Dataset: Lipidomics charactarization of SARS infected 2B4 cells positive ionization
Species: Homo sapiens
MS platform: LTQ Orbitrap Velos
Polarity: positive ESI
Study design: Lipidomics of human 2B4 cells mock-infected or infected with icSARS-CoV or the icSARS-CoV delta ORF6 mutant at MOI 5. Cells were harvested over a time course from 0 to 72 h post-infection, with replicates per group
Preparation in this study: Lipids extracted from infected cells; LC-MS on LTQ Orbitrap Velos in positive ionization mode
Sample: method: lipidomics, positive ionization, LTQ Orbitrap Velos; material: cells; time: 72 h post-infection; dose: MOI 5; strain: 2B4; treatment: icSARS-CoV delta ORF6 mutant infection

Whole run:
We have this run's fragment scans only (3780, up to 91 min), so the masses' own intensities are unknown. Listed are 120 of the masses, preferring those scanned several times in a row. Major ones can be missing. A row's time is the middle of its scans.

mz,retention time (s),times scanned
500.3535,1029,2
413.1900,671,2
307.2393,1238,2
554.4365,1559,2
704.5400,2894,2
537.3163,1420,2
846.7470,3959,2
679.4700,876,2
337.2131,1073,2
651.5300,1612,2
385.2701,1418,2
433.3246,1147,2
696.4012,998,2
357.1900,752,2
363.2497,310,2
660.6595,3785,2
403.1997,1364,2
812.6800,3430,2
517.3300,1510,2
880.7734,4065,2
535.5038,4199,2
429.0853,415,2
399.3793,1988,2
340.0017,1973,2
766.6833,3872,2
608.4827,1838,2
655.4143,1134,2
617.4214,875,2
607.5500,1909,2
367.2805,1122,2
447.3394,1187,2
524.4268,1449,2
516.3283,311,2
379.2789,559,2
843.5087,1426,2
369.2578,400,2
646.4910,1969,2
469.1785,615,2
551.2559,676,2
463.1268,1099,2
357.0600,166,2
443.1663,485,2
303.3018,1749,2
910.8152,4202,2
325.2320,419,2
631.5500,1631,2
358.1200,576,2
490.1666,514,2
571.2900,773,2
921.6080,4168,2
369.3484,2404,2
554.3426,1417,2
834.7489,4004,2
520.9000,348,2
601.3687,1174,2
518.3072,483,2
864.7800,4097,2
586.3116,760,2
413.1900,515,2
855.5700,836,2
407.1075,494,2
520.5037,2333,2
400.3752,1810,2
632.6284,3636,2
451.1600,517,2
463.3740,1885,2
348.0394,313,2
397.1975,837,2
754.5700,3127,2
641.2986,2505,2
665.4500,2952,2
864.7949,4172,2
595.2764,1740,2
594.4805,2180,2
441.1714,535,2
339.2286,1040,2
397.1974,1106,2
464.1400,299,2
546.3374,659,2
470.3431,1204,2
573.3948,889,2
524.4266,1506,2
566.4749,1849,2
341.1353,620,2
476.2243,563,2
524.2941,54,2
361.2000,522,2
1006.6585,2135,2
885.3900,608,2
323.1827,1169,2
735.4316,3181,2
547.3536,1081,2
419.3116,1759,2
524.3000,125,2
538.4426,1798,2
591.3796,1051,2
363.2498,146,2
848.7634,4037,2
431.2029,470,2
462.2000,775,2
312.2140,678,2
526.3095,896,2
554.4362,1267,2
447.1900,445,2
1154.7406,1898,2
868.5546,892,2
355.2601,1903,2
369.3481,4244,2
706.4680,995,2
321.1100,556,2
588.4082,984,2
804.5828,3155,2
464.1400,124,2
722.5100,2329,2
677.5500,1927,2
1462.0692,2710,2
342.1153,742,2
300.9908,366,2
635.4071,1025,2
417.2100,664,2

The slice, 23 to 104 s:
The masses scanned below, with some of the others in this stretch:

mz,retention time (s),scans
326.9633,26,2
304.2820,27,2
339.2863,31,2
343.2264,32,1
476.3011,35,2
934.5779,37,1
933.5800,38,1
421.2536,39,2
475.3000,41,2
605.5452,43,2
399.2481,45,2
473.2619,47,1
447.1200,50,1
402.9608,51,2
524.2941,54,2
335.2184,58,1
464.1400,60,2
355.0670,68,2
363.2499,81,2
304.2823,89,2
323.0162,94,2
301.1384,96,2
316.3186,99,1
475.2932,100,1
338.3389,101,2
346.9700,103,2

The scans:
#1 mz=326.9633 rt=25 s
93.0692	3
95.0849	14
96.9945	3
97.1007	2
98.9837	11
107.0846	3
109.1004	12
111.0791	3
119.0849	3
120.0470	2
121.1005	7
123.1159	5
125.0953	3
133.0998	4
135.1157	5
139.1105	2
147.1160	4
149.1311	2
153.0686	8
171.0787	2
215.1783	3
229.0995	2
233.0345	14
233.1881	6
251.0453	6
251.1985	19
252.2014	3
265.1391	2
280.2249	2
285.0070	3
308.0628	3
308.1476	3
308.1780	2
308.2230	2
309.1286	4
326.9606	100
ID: Low-mass fragments fit 125.0953 C8H13O+, 123.1159 C9H15+, 121.1005 C9H13+, 119.0849 C9H11+, 109.1004 C8H13+, 107.0846 C8H11+, 97.1007 C7H13+, 95.0849 C7H11+, 93.0692 C7H9+.

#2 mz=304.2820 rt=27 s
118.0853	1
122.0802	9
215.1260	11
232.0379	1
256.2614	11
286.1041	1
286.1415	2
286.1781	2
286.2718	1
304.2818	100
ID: The ion is C17H38NO3+. Estimated probability 0.97.
Annotated peaks:
- 304.2818 = C17H38NO3+ (precursor)
- 286.2718 = C17H36NO2+
- 256.2614 = C16H34NO+
- 122.0802 = C4H12NO3+
- 118.0853 = C5H12NO2+

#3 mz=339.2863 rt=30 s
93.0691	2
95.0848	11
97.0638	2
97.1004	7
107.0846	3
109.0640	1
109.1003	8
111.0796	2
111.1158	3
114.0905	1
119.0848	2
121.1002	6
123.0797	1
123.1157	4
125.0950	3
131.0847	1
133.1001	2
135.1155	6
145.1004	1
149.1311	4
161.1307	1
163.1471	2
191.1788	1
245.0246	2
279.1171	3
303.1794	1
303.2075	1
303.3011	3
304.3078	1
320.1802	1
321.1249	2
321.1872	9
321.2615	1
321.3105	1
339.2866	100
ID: The ion is C21H39O3+. Estimated probability 0.99.
Annotated peaks:
- 339.2866 = C21H39O3+ (precursor)
- 191.1788 = C14H23+
- 163.1471 = C12H19+
- 161.1307 = C12H17+
- 149.1311 = C11H17+
- 145.1004 = C11H13+
- 135.1155 = C10H15+
- 133.1001 = C10H13+
- 131.0847 = C10H11+
- 125.0950 = C8H13O+
- 123.1157 = C9H15+
- 123.0797 = C8H11O+
- 121.1002 = C9H13+
- 119.0848 = C9H11+
- 111.1158 = C8H15+
- 111.0796 = C7H11O+
- 109.1003 = C8H13+
- 109.0640 = C7H9O+
- 107.0846 = C8H11+
- 97.1004 = C7H13+
- 97.0638 = C6H9O+
- 95.0848 = C7H11+
- 93.0691 = C7H9+

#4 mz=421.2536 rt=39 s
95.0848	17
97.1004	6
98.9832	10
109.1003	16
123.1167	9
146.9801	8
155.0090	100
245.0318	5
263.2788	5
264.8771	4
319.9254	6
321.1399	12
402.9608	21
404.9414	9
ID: Low-mass fragments fit 109.1003 C8H13+, 97.1004 C7H13+, 95.0848 C7H11+.

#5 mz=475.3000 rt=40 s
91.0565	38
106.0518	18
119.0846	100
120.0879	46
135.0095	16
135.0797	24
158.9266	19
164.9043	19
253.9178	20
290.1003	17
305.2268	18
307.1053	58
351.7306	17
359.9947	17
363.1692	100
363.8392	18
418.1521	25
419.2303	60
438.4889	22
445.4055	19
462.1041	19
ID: Low-mass fragments fit 135.0797 C9H11O+, 119.0846 C9H11+.

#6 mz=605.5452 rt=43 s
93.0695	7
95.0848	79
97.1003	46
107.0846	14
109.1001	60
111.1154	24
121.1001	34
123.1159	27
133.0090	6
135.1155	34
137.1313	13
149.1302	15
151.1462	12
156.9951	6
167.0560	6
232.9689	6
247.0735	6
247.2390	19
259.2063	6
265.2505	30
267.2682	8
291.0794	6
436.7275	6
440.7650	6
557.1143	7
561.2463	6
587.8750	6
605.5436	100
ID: Ion C39H73O4+, likely [M+H-H2O]+ of C39H74O5; structure open. Estimated probability 0.92. Likely class: Glycerolipids.
Annotated peaks:
- 605.5436 = C39H73O4+ (precursor)
- 265.2505 = C18H33O+
- 151.1462 = C11H19+
- 137.1313 = C10H17+
- 135.1155 = C10H15+
- 123.1159 = C9H15+
- 121.1001 = C9H13+
- 111.1154 = C8H15+
- 109.1001 = C8H13+
- 107.0846 = C8H11+
- 97.1003 = C7H13+
- 95.0848 = C7H11+
- 93.0695 = C7H9+

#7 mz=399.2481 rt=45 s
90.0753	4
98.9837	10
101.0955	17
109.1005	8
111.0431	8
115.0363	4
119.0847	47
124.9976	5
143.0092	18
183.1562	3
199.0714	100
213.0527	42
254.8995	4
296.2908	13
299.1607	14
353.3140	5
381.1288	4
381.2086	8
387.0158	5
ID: Tentatively Tri(butoxyethyl)phosphate, CCCCOCCOP(=O)(OCCOCCCC)OCCOCCCC (C18H39O7P, [M+H]+). Estimated probability 0.62. Likely class: Organic phosphoric acids and derivatives.
Annotated peaks:
- 299.1607 = C12H28O6P+
- 199.0714 = C6H16O5P+
- 143.0092 = C2H8O5P+
- 119.0847 = C9H11+
- 111.0431 = C6H7O2+
- 109.1005 = C8H13+
- 101.0955 = C6H13O+
- 98.9837 = H4O4P+
Candidates for C18H39O7P [M+H]+, with the chance of each:
- Tri(butoxyethyl)phosphate, CCCCOCCOP(=O)(OCCOCCCC)OCCOCCCC: 0.62
- tris[1-(2-methylpropoxy)ethyl] phosphate, CC(C)COC(C)OP(=O)(OC(C)OCC(C)C)OC(C)OCC(C)C: 0.05
- tris[2-(2-methylpropoxy)ethyl] phosphate, CC(C)COCCOP(=O)(OCCOCC(C)C)OCCOCC(C)C: 0.03
- other: 0.30

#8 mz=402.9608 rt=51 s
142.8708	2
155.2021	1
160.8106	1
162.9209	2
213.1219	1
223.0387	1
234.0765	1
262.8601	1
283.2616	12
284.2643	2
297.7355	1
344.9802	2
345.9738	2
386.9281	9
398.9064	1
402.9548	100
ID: Reads as inorganic or metal-containing ion. This scan alone may not settle the call. Estimated probability 0.73.

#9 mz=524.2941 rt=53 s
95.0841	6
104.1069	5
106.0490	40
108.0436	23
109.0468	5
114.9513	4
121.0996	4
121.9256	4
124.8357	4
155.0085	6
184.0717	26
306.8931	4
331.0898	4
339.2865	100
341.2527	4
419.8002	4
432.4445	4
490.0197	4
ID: Lipid LPS 18:1 (C24H46NO9P, [M+H]+); chains and positions are not fixed. Estimated probability 0.95.
Annotated peaks:
- 339.2865 = C21H39O3+
- 184.0717 = C5H15NO4P+
- 155.0085 = C3H8O5P+
- 108.0436 = C6H6NO+
- 106.0490 = C3H8NO3+
- 104.1069 = C5H14NO+
- 95.0841 = C7H11+

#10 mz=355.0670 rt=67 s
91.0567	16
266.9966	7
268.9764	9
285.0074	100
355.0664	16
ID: Reads as siloxane background ion. Estimated probability 0.95.

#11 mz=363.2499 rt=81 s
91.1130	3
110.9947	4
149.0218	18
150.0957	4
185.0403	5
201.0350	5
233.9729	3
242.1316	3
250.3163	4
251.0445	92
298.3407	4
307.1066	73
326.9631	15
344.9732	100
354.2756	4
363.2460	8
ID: Tentative composition C22H35O4+. Much of the strong signal is not assigned to this ion.

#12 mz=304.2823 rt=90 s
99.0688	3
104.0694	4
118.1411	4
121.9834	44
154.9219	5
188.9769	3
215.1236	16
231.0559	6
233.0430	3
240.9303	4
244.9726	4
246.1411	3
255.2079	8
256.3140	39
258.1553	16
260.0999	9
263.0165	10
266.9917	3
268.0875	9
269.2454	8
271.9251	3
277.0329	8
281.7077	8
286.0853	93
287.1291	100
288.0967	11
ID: The ion is C17H38NO3+. This scan alone may not settle the call. Much of the strong signal is not assigned to this ion.

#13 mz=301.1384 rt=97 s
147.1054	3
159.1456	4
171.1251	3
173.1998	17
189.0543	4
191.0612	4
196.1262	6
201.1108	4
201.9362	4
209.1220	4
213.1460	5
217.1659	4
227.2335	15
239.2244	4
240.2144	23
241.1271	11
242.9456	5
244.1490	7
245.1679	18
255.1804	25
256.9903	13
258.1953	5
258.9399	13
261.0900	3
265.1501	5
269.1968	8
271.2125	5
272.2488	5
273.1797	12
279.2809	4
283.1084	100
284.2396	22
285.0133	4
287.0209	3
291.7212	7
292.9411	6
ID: Tentative composition C16H22NaO4+. Much of the strong signal is not assigned to this ion.

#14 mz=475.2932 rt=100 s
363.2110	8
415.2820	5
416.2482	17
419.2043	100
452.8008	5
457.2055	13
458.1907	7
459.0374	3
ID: Tentative composition C28H44O4P+. This scan alone may not settle the call. Much of the strong signal is not assigned to this ion.

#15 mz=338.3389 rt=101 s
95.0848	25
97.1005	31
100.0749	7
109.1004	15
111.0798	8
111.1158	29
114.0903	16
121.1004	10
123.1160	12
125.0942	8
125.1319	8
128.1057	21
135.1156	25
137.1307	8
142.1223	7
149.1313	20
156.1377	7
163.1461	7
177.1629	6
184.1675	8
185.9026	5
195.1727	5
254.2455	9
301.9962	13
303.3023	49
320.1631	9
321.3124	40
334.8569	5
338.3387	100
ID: Ion C22H44NO+, likely [M+H]+ of C22H43NO; structure open. Estimated probability 0.95. Likely class: Fatty Acyls.
Annotated peaks:
- 338.3387 = C22H44NO+ (precursor)
- 321.3124 = C22H41O+
- 303.3023 = C22H39+
- 254.2455 = C16H32NO+
- 195.1727 = C13H23O+
- 184.1675 = C11H22NO+
- 177.1629 = C13H21+
- 163.1461 = C12H19+
- 156.1377 = C9H18NO+
- 149.1313 = C11H17+
- 142.1223 = C8H16NO+
- 137.1307 = C10H17+
- 135.1156 = C10H15+
- 128.1057 = C7H14NO+
- 125.1319 = C9H17+
- 125.0942 = C8H13O+
- 123.1160 = C9H15+
- 121.1004 = C9H13+
- 114.0903 = C6H12NO+
- 111.1158 = C8H15+
- 111.0798 = C7H11O+
- 109.1004 = C8H13+
- 100.0749 = C5H10NO+
- 97.1005 = C7H13+
- 95.0848 = C7H11+

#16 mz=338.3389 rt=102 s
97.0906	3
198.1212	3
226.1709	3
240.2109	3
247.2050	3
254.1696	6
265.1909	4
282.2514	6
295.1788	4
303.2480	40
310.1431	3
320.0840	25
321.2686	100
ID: The ion is C22H44NO+. This scan alone may not settle the call. Much of the strong signal is not assigned to this ion.

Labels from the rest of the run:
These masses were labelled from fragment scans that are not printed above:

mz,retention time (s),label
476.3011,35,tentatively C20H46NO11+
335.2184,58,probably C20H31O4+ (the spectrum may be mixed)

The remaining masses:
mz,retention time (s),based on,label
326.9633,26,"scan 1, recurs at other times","no label (perhaps background, or a peak's tail)"
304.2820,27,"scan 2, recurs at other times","C17H38NO3+ (perhaps background, or a peak's tail)"
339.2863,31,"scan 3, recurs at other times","C21H39O3+ (perhaps background, or a peak's tail)"
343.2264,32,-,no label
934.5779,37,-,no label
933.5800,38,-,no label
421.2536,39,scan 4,no label
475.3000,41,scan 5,no label
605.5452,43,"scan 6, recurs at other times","probably C39H74O5 [M+H-H2O]+ (perhaps background, or a peak's tail)"
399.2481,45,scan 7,"tentatively Tri(butoxyethyl)phosphate, C18H39O7P [M+H]+, usually a lab contaminant"
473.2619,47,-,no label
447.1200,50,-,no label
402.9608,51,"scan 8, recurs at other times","probably an inorganic or metal-containing ion (perhaps background, or a peak's tail)"
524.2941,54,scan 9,"LPS 18:1, C24H46NO9P [M+H]+"
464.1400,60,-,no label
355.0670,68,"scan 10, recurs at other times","probably a siloxane background ion (perhaps background, or a peak's tail)"
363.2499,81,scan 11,tentatively C22H35O4+ (the spectrum may be mixed)
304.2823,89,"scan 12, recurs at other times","probably C17H38NO3+ (the spectrum may be mixed) (perhaps background, or a peak's tail)"
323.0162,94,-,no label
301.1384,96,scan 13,tentatively C16H22NaO4+ (the spectrum may be mixed)
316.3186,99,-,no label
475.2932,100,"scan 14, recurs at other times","tentatively C28H44O4P+ (the spectrum may be mixed) (perhaps background, or a peak's tail)"
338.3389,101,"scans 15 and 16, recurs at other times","probably C22H43NO [M+H]+ (perhaps background, or a peak's tail)"
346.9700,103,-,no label